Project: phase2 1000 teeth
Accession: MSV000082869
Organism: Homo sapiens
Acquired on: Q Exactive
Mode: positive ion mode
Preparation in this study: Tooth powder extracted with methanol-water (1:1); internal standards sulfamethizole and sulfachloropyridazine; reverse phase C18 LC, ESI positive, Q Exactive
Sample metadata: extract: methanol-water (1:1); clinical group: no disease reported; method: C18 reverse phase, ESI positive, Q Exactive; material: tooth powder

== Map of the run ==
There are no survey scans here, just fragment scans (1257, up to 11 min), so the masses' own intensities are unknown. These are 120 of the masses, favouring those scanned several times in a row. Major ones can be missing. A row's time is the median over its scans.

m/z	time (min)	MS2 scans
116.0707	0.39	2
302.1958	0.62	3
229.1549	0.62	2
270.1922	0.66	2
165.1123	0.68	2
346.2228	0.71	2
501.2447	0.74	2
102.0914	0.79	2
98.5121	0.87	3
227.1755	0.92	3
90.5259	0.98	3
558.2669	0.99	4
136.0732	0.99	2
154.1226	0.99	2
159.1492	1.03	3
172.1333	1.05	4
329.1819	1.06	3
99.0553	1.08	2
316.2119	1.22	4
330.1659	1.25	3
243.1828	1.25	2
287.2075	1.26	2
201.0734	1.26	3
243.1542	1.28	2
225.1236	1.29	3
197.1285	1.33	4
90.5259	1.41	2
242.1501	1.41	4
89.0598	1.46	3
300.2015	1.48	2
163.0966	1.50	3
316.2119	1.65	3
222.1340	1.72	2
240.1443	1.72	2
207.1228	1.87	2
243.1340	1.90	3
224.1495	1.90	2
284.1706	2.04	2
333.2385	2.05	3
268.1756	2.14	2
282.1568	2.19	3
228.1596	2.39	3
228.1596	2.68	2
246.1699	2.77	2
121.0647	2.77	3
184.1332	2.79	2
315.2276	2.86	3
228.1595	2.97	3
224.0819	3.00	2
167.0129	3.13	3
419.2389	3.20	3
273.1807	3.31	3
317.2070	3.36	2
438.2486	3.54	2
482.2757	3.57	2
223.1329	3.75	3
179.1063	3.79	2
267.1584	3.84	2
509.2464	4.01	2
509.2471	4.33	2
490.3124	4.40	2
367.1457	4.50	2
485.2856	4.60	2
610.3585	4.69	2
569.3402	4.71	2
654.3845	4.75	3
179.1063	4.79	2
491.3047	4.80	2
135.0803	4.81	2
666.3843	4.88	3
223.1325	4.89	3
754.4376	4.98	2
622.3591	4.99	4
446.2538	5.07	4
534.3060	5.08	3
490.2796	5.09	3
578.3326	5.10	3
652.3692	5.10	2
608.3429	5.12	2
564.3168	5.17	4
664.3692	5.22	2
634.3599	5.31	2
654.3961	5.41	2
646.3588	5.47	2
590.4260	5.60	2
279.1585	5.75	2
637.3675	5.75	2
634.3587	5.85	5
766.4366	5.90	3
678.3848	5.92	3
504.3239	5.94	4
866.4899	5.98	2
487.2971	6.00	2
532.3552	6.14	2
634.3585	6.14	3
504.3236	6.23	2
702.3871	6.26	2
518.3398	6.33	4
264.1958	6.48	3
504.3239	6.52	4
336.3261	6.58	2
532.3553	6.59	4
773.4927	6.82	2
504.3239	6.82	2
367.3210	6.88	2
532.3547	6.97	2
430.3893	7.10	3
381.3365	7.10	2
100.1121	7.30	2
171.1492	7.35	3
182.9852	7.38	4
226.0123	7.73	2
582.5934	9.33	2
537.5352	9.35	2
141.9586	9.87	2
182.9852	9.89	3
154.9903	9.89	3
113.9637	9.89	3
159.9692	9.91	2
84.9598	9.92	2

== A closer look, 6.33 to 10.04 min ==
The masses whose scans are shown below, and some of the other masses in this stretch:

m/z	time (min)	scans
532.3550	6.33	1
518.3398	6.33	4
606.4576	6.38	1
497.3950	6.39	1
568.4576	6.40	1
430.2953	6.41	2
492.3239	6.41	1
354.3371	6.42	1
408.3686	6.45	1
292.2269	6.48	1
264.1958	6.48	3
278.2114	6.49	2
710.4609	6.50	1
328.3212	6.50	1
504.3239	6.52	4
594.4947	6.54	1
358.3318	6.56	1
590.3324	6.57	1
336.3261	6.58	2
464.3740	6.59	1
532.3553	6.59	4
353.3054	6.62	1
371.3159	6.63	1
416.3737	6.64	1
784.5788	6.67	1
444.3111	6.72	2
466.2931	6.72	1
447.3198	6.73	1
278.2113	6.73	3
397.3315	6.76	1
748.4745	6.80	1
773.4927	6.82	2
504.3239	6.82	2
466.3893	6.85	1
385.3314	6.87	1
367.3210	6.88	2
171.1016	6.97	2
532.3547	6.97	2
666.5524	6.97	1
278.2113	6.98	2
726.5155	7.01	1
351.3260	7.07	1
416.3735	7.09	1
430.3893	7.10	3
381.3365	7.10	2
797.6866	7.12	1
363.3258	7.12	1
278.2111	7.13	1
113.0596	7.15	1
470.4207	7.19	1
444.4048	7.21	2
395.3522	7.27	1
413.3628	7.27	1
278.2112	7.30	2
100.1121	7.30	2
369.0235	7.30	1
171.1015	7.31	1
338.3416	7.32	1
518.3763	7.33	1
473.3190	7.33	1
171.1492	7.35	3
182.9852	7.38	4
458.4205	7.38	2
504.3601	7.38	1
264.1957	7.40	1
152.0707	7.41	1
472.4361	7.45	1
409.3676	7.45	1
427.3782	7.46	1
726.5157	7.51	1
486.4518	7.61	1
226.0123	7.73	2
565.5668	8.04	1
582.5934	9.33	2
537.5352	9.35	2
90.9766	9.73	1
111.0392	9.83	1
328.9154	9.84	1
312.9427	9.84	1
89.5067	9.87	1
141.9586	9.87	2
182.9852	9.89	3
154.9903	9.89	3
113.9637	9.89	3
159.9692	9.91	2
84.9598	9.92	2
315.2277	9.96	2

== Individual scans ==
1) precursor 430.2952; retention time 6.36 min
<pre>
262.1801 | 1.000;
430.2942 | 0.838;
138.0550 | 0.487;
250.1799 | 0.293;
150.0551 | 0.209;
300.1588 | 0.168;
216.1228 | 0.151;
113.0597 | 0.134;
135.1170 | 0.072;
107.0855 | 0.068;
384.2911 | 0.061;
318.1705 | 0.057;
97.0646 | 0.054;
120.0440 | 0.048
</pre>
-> The ion is C26H40NO4+. Confidence 1.00.
Fragment ions: 97.0646 C6H9O+; 107.0855 C8H11+; 113.0597 C6H9O2+; 120.0440 C7H6NO+; 135.1170 C10H15+; 138.0550 C7H8NO2+; 150.0551 C8H8NO2+; 216.1228 C10H18NO4+; 250.1799 C15H24NO2+; 262.1801 C16H24NO2+; 300.1588 C18H22NO3+; 318.1705 C18H24NO4+; 384.2911 C25H38NO2+ loss of CH2O2; 430.2942 C26H40NO4+ (precursor)

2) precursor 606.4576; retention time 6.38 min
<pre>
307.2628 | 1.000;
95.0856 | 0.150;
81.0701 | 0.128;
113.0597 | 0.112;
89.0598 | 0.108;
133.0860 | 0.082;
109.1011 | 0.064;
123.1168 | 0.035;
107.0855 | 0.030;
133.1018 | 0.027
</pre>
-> Likely formula C32H60O9 ([M+NH4]+, ion C32H64NO9+). Confidence 0.90. Class: Fatty Acyls.
Fragment ions: 81.0701 C6H9+; 95.0856 C7H11+; 109.1011 C8H13+; 113.0597 C6H9O2+; 307.2628 C20H35O2+
Ranked candidates for C32H60O9 [M+NH4]+: CCCCCC=CCC=CCCCCCCCC(=O)OCCOCCOCCOCCOCCOCCOCCO (in silico) 0.18; something else 0.82

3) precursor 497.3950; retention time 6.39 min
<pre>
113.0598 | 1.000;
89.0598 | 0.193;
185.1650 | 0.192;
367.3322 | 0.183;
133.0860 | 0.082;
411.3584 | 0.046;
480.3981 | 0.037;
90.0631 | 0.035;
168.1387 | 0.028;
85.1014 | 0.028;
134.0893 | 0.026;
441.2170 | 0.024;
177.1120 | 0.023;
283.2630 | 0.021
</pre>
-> Tentative formulas, best first: C28H53N2O5+ 0.56. Under C28H53N2O5+: peaks explained: 411.3584 C24H47N2O3+, 367.3322 C22H43N2O2+, 185.1650 C10H21N2O+, 113.0598 C6H9O2+.

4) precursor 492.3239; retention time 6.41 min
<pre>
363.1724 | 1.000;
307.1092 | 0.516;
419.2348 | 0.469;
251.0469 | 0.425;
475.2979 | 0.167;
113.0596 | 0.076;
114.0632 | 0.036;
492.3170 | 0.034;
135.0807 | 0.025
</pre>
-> Tentatively bis(2,4-ditert-butylphenyl) hydrogen phosphate, CC(C)(C)c1ccc(OP(=O)(O)Oc2ccc(C(C)(C)C)cc2C(C)(C)C)c(C(C)(C)C)c1 (C28H43O4P, [M+NH4]+). Confidence 0.63. Class: Organic phosphoric acids and derivatives.
Fragment ions: 251.0469 C12H12O4P+; 307.1092 C16H20O4P+; 363.1724 C20H28O4P+; 419.2348 C24H36O4P+ loss of C4H11N; 475.2979 C28H44O4P+ loss of NH3
Ranked candidates for C28H43O4P [M+NH4]+: bis(2,4-ditert-butylphenyl) hydrogen phosphate, CC(C)(C)c1ccc(OP(=O)(O)Oc2ccc(C(C)(C)C)cc2C(C)(C)C)c(C(C)(C)C)c1 0.63; bis(2,6-ditert-butylphenyl) hydrogen phosphate, CC(C)(C)c1cccc(C(C)(C)C)c1OP(=O)(O)Oc1c(C(C)(C)C)cccc1C(C)(C)C 0.04; bis(3,5-ditert-butylphenyl) hydrogen phosphate, CC(C)(C)c1cc(OP(=O)(O)Oc2cc(C(C)(C)C)cc(C(C)(C)C)c2)cc(C(C)(C)C)c1 0.03; something else 0.30

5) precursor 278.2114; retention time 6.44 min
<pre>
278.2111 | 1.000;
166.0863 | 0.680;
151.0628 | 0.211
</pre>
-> 2-Ethylhexyl 4-(dimethylamino)benzoate, CCCCC(CC)COC(=O)c1ccc(N(C)C)cc1; C17H27NO2, [M+H]+. No standard was run. Confidence 0.93. Class: Benzene and substituted derivatives.
Fragment ions: 151.0628 C8H9NO2+•; 166.0863 C9H12NO2+; 278.2111 C17H28NO2+ (precursor)
Ranked candidates for C17H27NO2 [M+H]+: 2-Ethylhexyl 4-(dimethylamino)benzoate, CCCCC(CC)COC(=O)c1ccc(N(C)C)cc1 0.93; something else 0.07

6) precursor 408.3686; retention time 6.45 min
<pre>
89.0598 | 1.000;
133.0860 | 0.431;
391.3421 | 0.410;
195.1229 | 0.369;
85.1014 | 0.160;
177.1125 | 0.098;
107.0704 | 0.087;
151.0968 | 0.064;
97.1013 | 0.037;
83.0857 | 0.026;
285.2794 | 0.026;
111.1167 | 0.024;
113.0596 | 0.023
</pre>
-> [M+NH4]+ of C22H46O5; a weak lead is 2-[2-[2-(2-tetradecoxyethoxy)ethoxy]ethoxy]ethanol, CCCCCCCCCCCCCCOCCOCCOCCOCCO or something close to it. Confidence 0.69. Class: Organooxygen compounds.
Fragment ions: 85.1014 C6H13+; 107.0704 C4H11O3+; 151.0968 C6H15O4+; 195.1229 C8H19O5+; 391.3421 C22H47O5+ loss of NH3

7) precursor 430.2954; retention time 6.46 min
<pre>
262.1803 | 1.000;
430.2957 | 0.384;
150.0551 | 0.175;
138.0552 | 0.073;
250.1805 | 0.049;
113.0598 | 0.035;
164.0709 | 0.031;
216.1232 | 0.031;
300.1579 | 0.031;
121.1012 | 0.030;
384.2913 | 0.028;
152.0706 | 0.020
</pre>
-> The ion is C26H40NO4+. Confidence 1.00.
Fragment ions: 138.0552 C7H8NO2+; 150.0551 C8H8NO2+; 250.1805 C15H24NO2+; 262.1803 C16H24NO2+; 430.2957 C26H40NO4+ (precursor)

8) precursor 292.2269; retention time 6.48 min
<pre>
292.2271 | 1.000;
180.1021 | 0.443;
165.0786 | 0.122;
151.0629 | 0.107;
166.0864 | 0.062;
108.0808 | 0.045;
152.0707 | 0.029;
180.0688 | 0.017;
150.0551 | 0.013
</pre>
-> Likely formula C18H29NO2 ([M+H]+, ion C18H30NO2+). Confidence 0.73. Class: Benzene and substituted derivatives.
Fragment ions: 108.0808 C7H10N+; 151.0629 C8H9NO2+•; 152.0707 C8H10NO2+; 165.0786 C9H11NO2+•; 166.0864 C9H12NO2+; 180.1021 C10H14NO2+; 292.2271 C18H30NO2+ (precursor)

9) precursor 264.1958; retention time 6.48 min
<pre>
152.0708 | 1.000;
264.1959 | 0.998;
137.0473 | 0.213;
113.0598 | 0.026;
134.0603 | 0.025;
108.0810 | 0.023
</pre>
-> Likely formula C16H25NO2 ([M+H]+, ion C16H26NO2+). Confidence 0.99. Class: Benzene and substituted derivatives.
Fragment ions: 137.0473 C7H7NO2+•; 152.0708 C8H10NO2+; 264.1959 C16H26NO2+ (precursor)

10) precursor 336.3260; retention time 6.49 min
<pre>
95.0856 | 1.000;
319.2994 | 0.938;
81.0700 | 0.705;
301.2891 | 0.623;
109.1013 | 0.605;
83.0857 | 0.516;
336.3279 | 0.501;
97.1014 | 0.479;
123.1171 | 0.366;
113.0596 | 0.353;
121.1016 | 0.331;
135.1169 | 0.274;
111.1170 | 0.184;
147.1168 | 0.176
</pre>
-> The ion is C22H42NO+. Confidence 0.99.
Fragment ions: 81.0700 C6H9+; 83.0857 C6H11+; 95.0856 C7H11+; 97.1014 C7H13+; 109.1013 C8H13+; 111.1170 C8H15+; 121.1016 C9H13+; 123.1171 C9H15+; 135.1169 C10H15+; 147.1168 C11H15+; 301.2891 C22H37+ loss of H2O + NH3; 319.2994 C22H39O+ loss of NH3; 336.3279 C22H42NO+ (precursor)

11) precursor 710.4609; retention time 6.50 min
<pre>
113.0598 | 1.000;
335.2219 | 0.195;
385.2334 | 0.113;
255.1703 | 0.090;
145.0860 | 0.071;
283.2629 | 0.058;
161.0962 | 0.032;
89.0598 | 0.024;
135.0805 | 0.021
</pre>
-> Tentative composition C40H65NNaO8+. Another ion of the same compound would help confirm this. Confidence 0.70.
Fragment ions: 113.0598 C6H9O2+; 145.0860 C7H13O3+; 283.2629 C18H35O2+; 335.2219 C20H31O4+; 385.2334 C22H34NaO4+

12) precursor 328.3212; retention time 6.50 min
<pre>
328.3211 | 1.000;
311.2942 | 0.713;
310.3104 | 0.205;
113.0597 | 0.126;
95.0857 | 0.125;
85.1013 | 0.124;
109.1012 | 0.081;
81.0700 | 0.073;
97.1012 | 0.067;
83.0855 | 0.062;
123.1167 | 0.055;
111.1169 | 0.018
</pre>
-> [M+H]+ of C20H41NO2; a weak lead is NAE 18:0, CCCCCCCCCCCCCCCCCC(=O)NCCO or something close to it. Confidence 0.60. Class: Organonitrogen compounds.
Fragment ions: 81.0700 C6H9+; 83.0855 C6H11+; 85.1013 C6H13+; 95.0857 C7H11+; 97.1012 C7H13+; 109.1012 C8H13+; 113.0597 C6H9O2+; 123.1167 C9H15+; 310.3104 C20H40NO+ loss of H2O; 311.2942 C20H39O2+ loss of NH3; 328.3211 C20H42NO2+ (precursor)
Ranked candidates for C20H41NO2 [M+H]+: NAE 18:0, CCCCCCCCCCCCCCCCCC(=O)NCCO 0.43; something else 0.57

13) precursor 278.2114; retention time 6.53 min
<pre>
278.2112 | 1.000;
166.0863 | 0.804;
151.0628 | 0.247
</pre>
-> 2-Ethylhexyl 4-(dimethylamino)benzoate, CCCCC(CC)COC(=O)c1ccc(N(C)C)cc1; C17H27NO2, [M+H]+. No standard was run. Confidence 0.93. Class: Benzene and substituted derivatives.
Fragment ions: 151.0628 C8H9NO2+•; 166.0863 C9H12NO2+; 278.2112 C17H28NO2+ (precursor)
Ranked candidates for C17H27NO2 [M+H]+: 2-Ethylhexyl 4-(dimethylamino)benzoate, CCCCC(CC)COC(=O)c1ccc(N(C)C)cc1 0.93; something else 0.07

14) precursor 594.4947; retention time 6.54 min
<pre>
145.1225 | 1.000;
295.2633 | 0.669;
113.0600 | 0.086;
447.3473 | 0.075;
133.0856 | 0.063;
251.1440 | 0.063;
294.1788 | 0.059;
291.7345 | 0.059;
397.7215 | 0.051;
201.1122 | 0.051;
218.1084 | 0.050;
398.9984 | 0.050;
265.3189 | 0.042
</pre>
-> Tentative formulas, best first: C32H68NO8+ 0.69. Under C32H68NO8+: assigned product ions: 295.2633 C19H35O2+, 201.1122 C10H17O4+, 145.1225 C8H17O2+, 113.0600 C6H9O2+.

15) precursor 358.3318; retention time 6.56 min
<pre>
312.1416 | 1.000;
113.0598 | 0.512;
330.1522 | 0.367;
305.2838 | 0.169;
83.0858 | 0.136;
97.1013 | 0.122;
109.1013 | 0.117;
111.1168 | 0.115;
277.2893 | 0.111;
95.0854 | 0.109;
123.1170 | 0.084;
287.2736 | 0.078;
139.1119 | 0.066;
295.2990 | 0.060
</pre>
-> Likely formula C21H40O3 ([M+NH4]+, ion C21H44NO3+). Confidence 0.92.
Fragment ions: 83.0858 C6H11+; 95.0854 C7H11+; 97.1013 C7H13+; 109.1013 C8H13+; 111.1168 C8H15+; 113.0598 C6H9O2+; 123.1170 C9H15+; 139.1119 C9H15O+; 277.2893 C20H37+; 287.2736 C21H35+; 295.2990 C20H39O+ loss of CH5NO2; 305.2838 C21H37O+ loss of 2 H2O + NH3

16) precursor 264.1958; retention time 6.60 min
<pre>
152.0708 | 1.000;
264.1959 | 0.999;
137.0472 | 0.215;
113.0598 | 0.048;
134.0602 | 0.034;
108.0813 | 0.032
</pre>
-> Likely formula C16H25NO2 ([M+H]+, ion C16H26NO2+). Confidence 0.90.
Fragment ions: 113.0598 C6H9O2+; 137.0472 C7H7NO2+•; 152.0708 C8H10NO2+; 264.1959 C16H26NO2+ (precursor)

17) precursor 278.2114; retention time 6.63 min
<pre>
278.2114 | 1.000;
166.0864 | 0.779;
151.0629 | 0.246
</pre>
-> 2-Ethylhexyl 4-(dimethylamino)benzoate, CCCCC(CC)COC(=O)c1ccc(N(C)C)cc1; C17H27NO2, [M+H]+. No standard was run. Confidence 0.93. Class: Benzene and substituted derivatives.
Fragment ions: 151.0629 C8H9NO2+•; 166.0864 C9H12NO2+; 278.2114 C17H28NO2+ (precursor)
Ranked candidates for C17H27NO2 [M+H]+: 2-Ethylhexyl 4-(dimethylamino)benzoate, CCCCC(CC)COC(=O)c1ccc(N(C)C)cc1 0.93; something else 0.07

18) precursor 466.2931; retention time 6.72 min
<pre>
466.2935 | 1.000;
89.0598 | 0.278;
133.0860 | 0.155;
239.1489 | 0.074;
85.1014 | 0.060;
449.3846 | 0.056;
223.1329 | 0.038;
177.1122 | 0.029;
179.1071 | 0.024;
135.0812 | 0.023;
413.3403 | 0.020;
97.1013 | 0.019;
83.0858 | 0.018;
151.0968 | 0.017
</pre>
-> The ion is C27H41NNaO4+. Another ion of the same compound would help confirm this. Confidence 0.93.
Fragment ions: 83.0858 C6H11+; 85.1014 C6H13+; 97.1013 C7H13+; 135.0812 C9H11O+; 151.0968 C6H15O4+; 179.1071 C11H15O2+; 223.1329 C13H19O3+; 466.2935 C27H41NNaO4+ (precursor)

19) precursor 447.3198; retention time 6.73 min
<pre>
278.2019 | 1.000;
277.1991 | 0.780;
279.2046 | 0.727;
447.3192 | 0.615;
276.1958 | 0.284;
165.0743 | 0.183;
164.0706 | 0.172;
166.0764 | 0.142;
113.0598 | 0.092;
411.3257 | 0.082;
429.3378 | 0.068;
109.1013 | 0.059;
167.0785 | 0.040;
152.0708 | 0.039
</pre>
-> Fragments with one fitting formula: 113.0598 C6H9O2+, 109.1013 C8H13+.

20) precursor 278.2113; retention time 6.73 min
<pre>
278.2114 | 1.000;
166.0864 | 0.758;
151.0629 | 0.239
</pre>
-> 2-Ethylhexyl 4-(dimethylamino)benzoate, C17H27NO2, [M+H]+, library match (level 2). SMILES CCCCC(CC)COC(=O)c1ccc(N(C)C)cc1 Alternative with the same formula: Terbucarb (CNC(=O)Oc1c(C(C)(C)C)cc(C)cc1C(C)(C)C). Compound class: Benzene and substituted derivatives.
Fragment ions: 151.0629 C8H9NO2+•; 166.0864 C9H12NO2+; 278.2114 C17H28NO2+ (precursor)

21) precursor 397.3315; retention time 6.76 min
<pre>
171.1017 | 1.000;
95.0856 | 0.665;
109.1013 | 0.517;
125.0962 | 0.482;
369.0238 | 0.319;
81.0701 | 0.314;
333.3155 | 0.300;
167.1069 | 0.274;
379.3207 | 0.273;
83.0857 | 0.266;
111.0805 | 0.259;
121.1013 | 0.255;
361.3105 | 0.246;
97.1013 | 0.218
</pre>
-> Formula C24H44O4 ([M+H]+), rings plus double bonds: 3. No structure assigned.
Fragment ions: 81.0701 C6H9+; 83.0857 C6H11+; 95.0856 C7H11+; 97.1013 C7H13+; 109.1013 C8H13+; 111.0805 C7H11O+; 121.1013 C9H13+; 125.0962 C8H13O+; 167.1069 C10H15O2+; 171.1017 C9H15O3+; 333.3155 C23H41O+ loss of CH2O2 + H2O; 361.3105 C24H41O2+ loss of 2 H2O; 379.3207 C24H43O3+ loss of H2O

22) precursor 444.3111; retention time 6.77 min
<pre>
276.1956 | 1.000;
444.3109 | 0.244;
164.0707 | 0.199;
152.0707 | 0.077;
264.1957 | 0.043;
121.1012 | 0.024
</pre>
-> The ion is C27H42NO4+. Confidence 0.97.
Fragment ions: 152.0707 C8H10NO2+; 164.0707 C9H10NO2+; 264.1957 C16H26NO2+; 276.1956 C17H26NO2+; 444.3109 C27H42NO4+ (precursor)

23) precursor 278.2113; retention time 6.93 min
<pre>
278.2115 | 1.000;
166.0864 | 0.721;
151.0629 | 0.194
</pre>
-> 2-Ethylhexyl 4-(dimethylamino)benzoate, CCCCC(CC)COC(=O)c1ccc(N(C)C)cc1; C17H27NO2, [M+H]+. No standard was run. Confidence 0.93. Class: Benzene and substituted derivatives.
Fragment ions: 151.0629 C8H9NO2+•; 166.0864 C9H12NO2+; 278.2115 C17H28NO2+ (precursor)
Ranked candidates for C17H27NO2 [M+H]+: 2-Ethylhexyl 4-(dimethylamino)benzoate, CCCCC(CC)COC(=O)c1ccc(N(C)C)cc1 0.93; something else 0.07

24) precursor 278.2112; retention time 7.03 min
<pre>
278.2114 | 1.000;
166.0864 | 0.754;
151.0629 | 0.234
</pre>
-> 2-Ethylhexyl 4-(dimethylamino)benzoate, CCCCC(CC)COC(=O)c1ccc(N(C)C)cc1; C17H27NO2, [M+H]+. No standard was run. Confidence 0.93. Class: Benzene and substituted derivatives.
Fragment ions: 151.0629 C8H9NO2+•; 166.0864 C9H12NO2+; 278.2114 C17H28NO2+ (precursor)
Ranked candidates for C17H27NO2 [M+H]+: 2-Ethylhexyl 4-(dimethylamino)benzoate, CCCCC(CC)COC(=O)c1ccc(N(C)C)cc1 0.93; something else 0.07

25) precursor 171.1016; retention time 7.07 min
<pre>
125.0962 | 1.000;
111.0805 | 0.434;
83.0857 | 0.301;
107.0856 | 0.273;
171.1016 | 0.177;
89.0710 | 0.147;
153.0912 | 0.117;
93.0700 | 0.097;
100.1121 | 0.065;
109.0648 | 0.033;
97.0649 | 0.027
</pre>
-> The ion is C9H15O3+. Confidence 1.00. Class: Lactones.
Fragment ions: 83.0857 C6H11+ loss of C3H4O3; 93.0700 C7H9+ loss of C2H6O3; 107.0856 C8H11+ loss of CH2O2 + H2O; 111.0805 C7H11O+ loss of C2H4O2; 125.0962 C8H13O+ loss of CH2O2; 153.0912 C9H13O2+ loss of H2O; 171.1016 C9H15O3+ (precursor)

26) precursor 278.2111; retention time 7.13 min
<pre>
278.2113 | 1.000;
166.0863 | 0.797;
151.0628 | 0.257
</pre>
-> 2-Ethylhexyl 4-(dimethylamino)benzoate, CCCCC(CC)COC(=O)c1ccc(N(C)C)cc1; C17H27NO2, [M+H]+. No standard was run. Confidence 0.93. Class: Benzene and substituted derivatives.
Fragment ions: 151.0628 C8H9NO2+•; 166.0863 C9H12NO2+; 278.2113 C17H28NO2+ (precursor)
Ranked candidates for C17H27NO2 [M+H]+: 2-Ethylhexyl 4-(dimethylamino)benzoate, CCCCC(CC)COC(=O)c1ccc(N(C)C)cc1 0.93; something else 0.07

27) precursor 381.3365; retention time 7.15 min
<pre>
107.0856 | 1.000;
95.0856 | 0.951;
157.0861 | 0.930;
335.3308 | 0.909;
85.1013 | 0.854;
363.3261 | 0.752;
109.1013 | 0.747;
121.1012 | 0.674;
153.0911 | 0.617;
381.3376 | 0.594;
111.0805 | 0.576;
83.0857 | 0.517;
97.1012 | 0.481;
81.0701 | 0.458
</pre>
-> The ion is C24H45O3+. Confidence 0.97.
Fragment ions: 81.0701 C6H9+; 83.0857 C6H11+; 85.1013 C6H13+; 95.0856 C7H11+; 97.1012 C7H13+; 107.0856 C8H11+; 109.1013 C8H13+; 111.0805 C7H11O+; 121.1012 C9H13+; 153.0911 C9H13O2+; 157.0861 C8H13O3+; 335.3308 C23H43O+ loss of CH2O2; 363.3261 C24H43O2+ loss of H2O; 381.3376 C24H45O3+ (precursor)

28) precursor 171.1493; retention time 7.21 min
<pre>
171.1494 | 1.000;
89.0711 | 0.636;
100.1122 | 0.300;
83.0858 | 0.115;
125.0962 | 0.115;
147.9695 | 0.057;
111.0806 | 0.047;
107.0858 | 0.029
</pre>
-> Likely formula C9H18N2O ([M+H]+, ion C9H19N2O+). Confidence 0.97.
Fragment ions: 83.0858 C6H11+ loss of C3H8N2O; 89.0711 C3H9N2O+ loss of C6H10; 100.1122 C6H14N+ loss of C3H5NO; 107.0858 C8H11+; 111.0806 C7H11O+ loss of C2H8N2; 125.0962 C8H13O+ loss of CH6N2; 171.1494 C9H19N2O+ (precursor)
Ranked candidates for C9H18N2O [M+H]+: 1-Cyclohexyl-3-ethylurea, CCNC(=O)NC1CCCCC1 0.24; 2-amino-N-cyclohexylpropanamide, CC(N)C(=O)NC1CCCCC1 0.07; something else 0.69

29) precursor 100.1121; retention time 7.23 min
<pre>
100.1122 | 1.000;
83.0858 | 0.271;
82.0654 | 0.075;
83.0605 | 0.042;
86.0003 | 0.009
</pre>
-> The ion is C6H14N+. Confidence 1.00.
Fragment ions: 83.0858 C6H11+ loss of NH3; 100.1122 C6H14N+ (precursor)

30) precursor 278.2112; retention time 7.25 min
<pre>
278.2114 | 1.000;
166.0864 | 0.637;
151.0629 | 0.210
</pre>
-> 2-Ethylhexyl 4-(dimethylamino)benzoate, CCCCC(CC)COC(=O)c1ccc(N(C)C)cc1; C17H27NO2, [M+H]+. No standard was run. Confidence 0.93. Class: Benzene and substituted derivatives.
Fragment ions: 151.0629 C8H9NO2+•; 166.0864 C9H12NO2+; 278.2114 C17H28NO2+ (precursor)
Ranked candidates for C17H27NO2 [M+H]+: 2-Ethylhexyl 4-(dimethylamino)benzoate, CCCCC(CC)COC(=O)c1ccc(N(C)C)cc1 0.93; something else 0.07

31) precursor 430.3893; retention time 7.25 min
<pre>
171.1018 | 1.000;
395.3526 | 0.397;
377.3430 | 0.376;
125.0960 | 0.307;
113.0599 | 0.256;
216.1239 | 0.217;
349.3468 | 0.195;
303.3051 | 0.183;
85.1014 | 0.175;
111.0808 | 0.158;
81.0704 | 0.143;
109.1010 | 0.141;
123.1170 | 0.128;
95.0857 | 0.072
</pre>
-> Likely formula C25H48O4 ([M+NH4]+, ion C25H52NO4+). Confidence 0.96.
Fragment ions: 81.0704 C6H9+; 85.1014 C6H13+; 95.0857 C7H11+; 109.1010 C8H13+; 111.0808 C7H11O+; 113.0599 C6H9O2+; 123.1170 C9H15+; 125.0960 C8H13O+; 171.1018 C9H15O3+; 303.3051 C22H39+; 349.3468 C24H45O+; 377.3430 C25H45O2+ loss of 2 H2O + NH3; 395.3526 C25H47O3+ loss of H2O + NH3

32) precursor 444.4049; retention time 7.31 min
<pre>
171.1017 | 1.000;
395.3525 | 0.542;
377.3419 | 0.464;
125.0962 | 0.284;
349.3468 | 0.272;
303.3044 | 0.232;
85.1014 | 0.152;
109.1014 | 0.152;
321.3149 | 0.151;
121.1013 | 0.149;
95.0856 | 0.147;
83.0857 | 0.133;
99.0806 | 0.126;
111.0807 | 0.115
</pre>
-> Likely formula C26H50O4 ([M+NH4]+, ion C26H54NO4+). Confidence 0.98.
Fragment ions: 83.0857 C6H11+; 85.1014 C6H13+; 95.0856 C7H11+; 99.0806 C6H11O+; 109.1014 C8H13+; 111.0807 C7H11O+; 121.1013 C9H13+; 125.0962 C8H13O+; 171.1017 C9H15O3+; 349.3468 C24H45O+; 377.3419 C25H45O2+; 395.3525 C25H47O3+

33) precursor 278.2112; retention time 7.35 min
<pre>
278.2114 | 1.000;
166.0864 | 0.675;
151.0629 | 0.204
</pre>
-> 2-Ethylhexyl 4-(dimethylamino)benzoate, CCCCC(CC)COC(=O)c1ccc(N(C)C)cc1; C17H27NO2, [M+H]+. No standard was run. Confidence 0.93. Class: Benzene and substituted derivatives.
Fragment ions: 151.0629 C8H9NO2+•; 166.0864 C9H12NO2+; 278.2114 C17H28NO2+ (precursor)
Ranked candidates for C17H27NO2 [M+H]+: 2-Ethylhexyl 4-(dimethylamino)benzoate, CCCCC(CC)COC(=O)c1ccc(N(C)C)cc1 0.93; something else 0.07

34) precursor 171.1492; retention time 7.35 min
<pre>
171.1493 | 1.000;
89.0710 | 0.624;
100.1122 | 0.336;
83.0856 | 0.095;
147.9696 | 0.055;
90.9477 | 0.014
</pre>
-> Likely formula C9H18N2O ([M+H]+, ion C9H19N2O+). Confidence 0.98.
Fragment ions: 83.0856 C6H11+ loss of C3H8N2O; 89.0710 C3H9N2O+ loss of C6H10; 100.1122 C6H14N+ loss of C3H5NO; 171.1493 C9H19N2O+ (precursor)
Ranked candidates for C9H18N2O [M+H]+: 1-Cyclohexyl-3-ethylurea, CCNC(=O)NC1CCCCC1 0.24; 2-amino-N-cyclohexylpropanamide, CC(N)C(=O)NC1CCCCC1 0.07; something else 0.69

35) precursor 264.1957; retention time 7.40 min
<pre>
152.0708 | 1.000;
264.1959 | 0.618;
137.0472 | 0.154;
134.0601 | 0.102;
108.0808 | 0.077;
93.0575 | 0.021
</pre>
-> Likely formula C16H25NO2 ([M+H]+, ion C16H26NO2+). Confidence 0.99. Class: Benzene and substituted derivatives.
Fragment ions: 108.0808 C7H10N+; 134.0601 C8H8NO+; 137.0472 C7H7NO2+•; 152.0708 C8H10NO2+; 264.1959 C16H26NO2+ (precursor)

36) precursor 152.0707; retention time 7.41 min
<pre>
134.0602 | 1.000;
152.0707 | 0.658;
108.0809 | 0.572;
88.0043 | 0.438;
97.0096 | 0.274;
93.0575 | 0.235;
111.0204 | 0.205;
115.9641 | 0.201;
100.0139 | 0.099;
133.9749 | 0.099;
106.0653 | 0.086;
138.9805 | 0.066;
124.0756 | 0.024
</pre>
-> Mass differences fit H2O to 134.0602, CO2 to 108.0809. Fragments with one fitting formula: 108.0809 C7H10N+, 106.0653 C7H8N+.

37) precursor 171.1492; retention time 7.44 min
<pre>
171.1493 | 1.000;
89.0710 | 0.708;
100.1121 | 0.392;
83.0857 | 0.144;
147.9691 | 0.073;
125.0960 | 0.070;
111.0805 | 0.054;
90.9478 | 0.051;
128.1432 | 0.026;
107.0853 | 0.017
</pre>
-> Likely formula C9H18N2O ([M+H]+, ion C9H19N2O+). Confidence 0.98.
Fragment ions: 83.0857 C6H11+ loss of C3H8N2O; 89.0710 C3H9N2O+ loss of C6H10; 100.1121 C6H14N+ loss of C3H5NO; 111.0805 C7H11O+ loss of C2H8N2; 125.0960 C8H13O+ loss of CH6N2; 171.1493 C9H19N2O+ (precursor)
Ranked candidates for C9H18N2O [M+H]+: 1-Cyclohexyl-3-ethylurea, CCNC(=O)NC1CCCCC1 0.24; 2-amino-N-cyclohexylpropanamide, CC(N)C(=O)NC1CCCCC1 0.07; something else 0.69

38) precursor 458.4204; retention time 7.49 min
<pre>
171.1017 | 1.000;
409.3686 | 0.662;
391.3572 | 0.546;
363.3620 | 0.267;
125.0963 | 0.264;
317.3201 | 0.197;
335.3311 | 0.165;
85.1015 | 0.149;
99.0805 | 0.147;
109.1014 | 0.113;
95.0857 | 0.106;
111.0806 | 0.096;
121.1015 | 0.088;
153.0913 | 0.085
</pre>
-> Likely formula C27H52O4 ([M+NH4]+, ion C27H56NO4+). Confidence 0.99.
Fragment ions: 85.1015 C6H13+; 95.0857 C7H11+; 99.0805 C6H11O+; 109.1014 C8H13+; 111.0806 C7H11O+; 121.1015 C9H13+; 125.0963 C8H13O+; 153.0913 C9H13O2+; 171.1017 C9H15O3+; 363.3620 C25H47O+; 391.3572 C26H47O2+; 409.3686 C26H49O3+

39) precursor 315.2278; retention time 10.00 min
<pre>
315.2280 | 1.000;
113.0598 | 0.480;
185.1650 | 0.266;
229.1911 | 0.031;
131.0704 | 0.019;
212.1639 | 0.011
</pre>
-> Likely formula C16H30N2O4 ([M+H]+, ion C16H31N2O4+). Confidence 0.95.
Fragment ions: 113.0598 C6H9O2+; 185.1650 C10H21N2O+; 229.1911 C12H25N2O2+ loss of C4H6O2; 315.2280 C16H31N2O4+ (precursor)

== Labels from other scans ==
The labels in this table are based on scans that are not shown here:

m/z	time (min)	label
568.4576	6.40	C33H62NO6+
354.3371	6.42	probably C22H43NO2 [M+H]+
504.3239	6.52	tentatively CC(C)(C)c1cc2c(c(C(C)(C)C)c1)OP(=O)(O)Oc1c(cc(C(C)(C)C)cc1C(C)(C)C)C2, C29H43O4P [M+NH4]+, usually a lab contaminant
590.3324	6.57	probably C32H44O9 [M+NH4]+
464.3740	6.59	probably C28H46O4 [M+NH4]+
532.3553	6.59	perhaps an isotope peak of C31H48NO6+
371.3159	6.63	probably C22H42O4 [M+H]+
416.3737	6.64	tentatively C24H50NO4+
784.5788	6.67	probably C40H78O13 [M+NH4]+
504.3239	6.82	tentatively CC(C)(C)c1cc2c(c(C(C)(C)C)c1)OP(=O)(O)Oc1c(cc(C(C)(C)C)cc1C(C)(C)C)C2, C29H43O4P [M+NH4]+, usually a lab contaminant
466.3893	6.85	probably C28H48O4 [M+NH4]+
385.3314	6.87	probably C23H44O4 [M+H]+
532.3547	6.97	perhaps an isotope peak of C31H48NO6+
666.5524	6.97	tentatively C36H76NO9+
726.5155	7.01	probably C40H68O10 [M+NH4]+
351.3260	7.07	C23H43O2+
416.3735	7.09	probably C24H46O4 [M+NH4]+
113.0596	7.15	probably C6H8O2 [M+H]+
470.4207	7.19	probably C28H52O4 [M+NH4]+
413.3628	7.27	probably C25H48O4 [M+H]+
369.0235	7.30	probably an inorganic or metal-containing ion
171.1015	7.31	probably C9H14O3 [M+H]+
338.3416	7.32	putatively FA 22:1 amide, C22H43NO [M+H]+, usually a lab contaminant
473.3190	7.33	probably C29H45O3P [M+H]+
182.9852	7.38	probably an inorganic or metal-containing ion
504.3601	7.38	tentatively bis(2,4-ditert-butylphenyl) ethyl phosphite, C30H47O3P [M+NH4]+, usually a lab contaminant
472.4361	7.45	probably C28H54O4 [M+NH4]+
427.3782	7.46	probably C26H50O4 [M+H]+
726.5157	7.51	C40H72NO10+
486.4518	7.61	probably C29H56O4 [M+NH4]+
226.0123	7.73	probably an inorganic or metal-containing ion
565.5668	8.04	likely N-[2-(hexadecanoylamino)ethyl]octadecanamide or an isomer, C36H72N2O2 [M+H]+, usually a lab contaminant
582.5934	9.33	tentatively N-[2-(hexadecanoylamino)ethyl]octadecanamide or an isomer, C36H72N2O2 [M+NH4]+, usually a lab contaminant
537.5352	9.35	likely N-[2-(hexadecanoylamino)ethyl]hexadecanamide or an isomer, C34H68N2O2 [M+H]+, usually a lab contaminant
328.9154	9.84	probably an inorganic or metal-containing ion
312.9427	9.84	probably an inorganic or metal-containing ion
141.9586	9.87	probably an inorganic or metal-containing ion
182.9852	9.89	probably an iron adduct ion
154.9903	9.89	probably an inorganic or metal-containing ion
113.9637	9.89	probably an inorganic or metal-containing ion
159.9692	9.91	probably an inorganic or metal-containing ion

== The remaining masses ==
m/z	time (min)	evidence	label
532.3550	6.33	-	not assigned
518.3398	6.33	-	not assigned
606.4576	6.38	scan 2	probably C32H60O9 [M+NH4]+
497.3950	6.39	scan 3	not assigned
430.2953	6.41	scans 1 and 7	C26H40NO4+
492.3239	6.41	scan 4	tentatively bis(2,4-ditert-butylphenyl) hydrogen phosphate, C28H43O4P [M+NH4]+, usually a lab contaminant
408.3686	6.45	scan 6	tentatively 2-[2-[2-(2-tetradecoxyethoxy)ethoxy]ethoxy]ethanol or an isomer, C22H46O5 [M+NH4]+, usually a lab contaminant
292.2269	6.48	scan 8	probably C18H29NO2 [M+H]+
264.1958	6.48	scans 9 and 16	probably C16H25NO2 [M+H]+
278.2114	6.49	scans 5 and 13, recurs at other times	2-Ethylhexyl 4-(dimethylamino)benzoate, C17H27NO2 [M+H]+ (perhaps background, or a peak's tail)
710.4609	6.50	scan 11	tentatively C40H65NNaO8+
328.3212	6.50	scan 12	tentatively NAE 18:0 or an isomer, C20H41NO2 [M+H]+
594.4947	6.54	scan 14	not assigned
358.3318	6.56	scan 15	probably C21H40O3 [M+NH4]+
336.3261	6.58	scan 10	C22H42NO+
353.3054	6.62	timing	probably [M+H-H2O]+ of the molecule that gives 371.3159 (C22H42O4)
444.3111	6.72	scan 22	C27H42NO4+
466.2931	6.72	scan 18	probably C27H41NNaO4+
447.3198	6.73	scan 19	not assigned
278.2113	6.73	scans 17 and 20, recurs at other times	2-Ethylhexyl 4-(dimethylamino)benzoate, C17H27NO2 [M+H]+ (perhaps background, or a peak's tail)
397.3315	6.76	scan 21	probably C24H44O4 [M+H]+
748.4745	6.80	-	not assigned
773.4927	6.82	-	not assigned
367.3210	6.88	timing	probably [M+H-H2O]+ of the molecule that gives 385.3314 (C23H44O4)
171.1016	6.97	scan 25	C9H15O3+
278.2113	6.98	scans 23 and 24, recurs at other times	2-Ethylhexyl 4-(dimethylamino)benzoate, C17H27NO2 [M+H]+ (perhaps background, or a peak's tail)
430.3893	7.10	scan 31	probably C25H48O4 [M+NH4]+
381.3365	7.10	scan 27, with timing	probably [M+H-H2O]+ of the molecule that gives 416.3735 (C24H46O4)
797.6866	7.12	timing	probably [2M+H]+ of the molecule that gives 416.3735 (C24H46O4)
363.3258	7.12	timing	probably [M+H-2H2O]+ of the molecule that gives 416.3735 (C24H46O4)
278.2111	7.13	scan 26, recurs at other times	2-Ethylhexyl 4-(dimethylamino)benzoate, C17H27NO2 [M+H]+ (perhaps background, or a peak's tail)
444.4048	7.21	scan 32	probably C26H50O4 [M+NH4]+
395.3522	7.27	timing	probably [M+H-H2O]+ of the molecule that gives 413.3628 (C25H48O4)
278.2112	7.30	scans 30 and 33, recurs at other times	2-Ethylhexyl 4-(dimethylamino)benzoate, C17H27NO2 [M+H]+ (perhaps background, or a peak's tail)
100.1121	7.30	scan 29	C6H14N+
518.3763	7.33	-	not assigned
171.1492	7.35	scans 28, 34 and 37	probably C9H18N2O [M+H]+
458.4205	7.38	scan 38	probably C27H52O4 [M+NH4]+
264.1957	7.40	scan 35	probably C16H25NO2 [M+H]+
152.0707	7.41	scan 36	not assigned
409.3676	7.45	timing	probably [M+H-H2O]+ of the molecule that gives 427.3782 (C26H50O4)
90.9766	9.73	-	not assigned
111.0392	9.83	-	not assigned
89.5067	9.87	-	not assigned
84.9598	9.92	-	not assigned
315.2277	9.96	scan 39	probably C16H30N2O4 [M+H]+

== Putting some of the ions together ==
- At 6.63 min, 2 masses probably come from one molecule, C22H42O4: 371.3159 [M+H]+ and 353.3054 [M+H-H2O]+.
- At 6.87 min, 2 masses probably come from one molecule, C23H44O4: 385.3314 [M+H]+ and 367.3210 [M+H-H2O]+.
- At 7.09 min, 4 masses probably come from one molecule, C24H46O4: 416.3735 [M+NH4]+, 381.3365 [M+H-H2O]+, 363.3258 [M+H-2H2O]+ and 797.6866 [2M+H]+.
- At 7.27 min, 2 masses probably come from one molecule, C25H48O4: 413.3628 [M+H]+ and 395.3522 [M+H-H2O]+.
- At 7.46 min, 2 masses probably come from one molecule, C26H50O4: 427.3782 [M+H]+ and 409.3676 [M+H-H2O]+.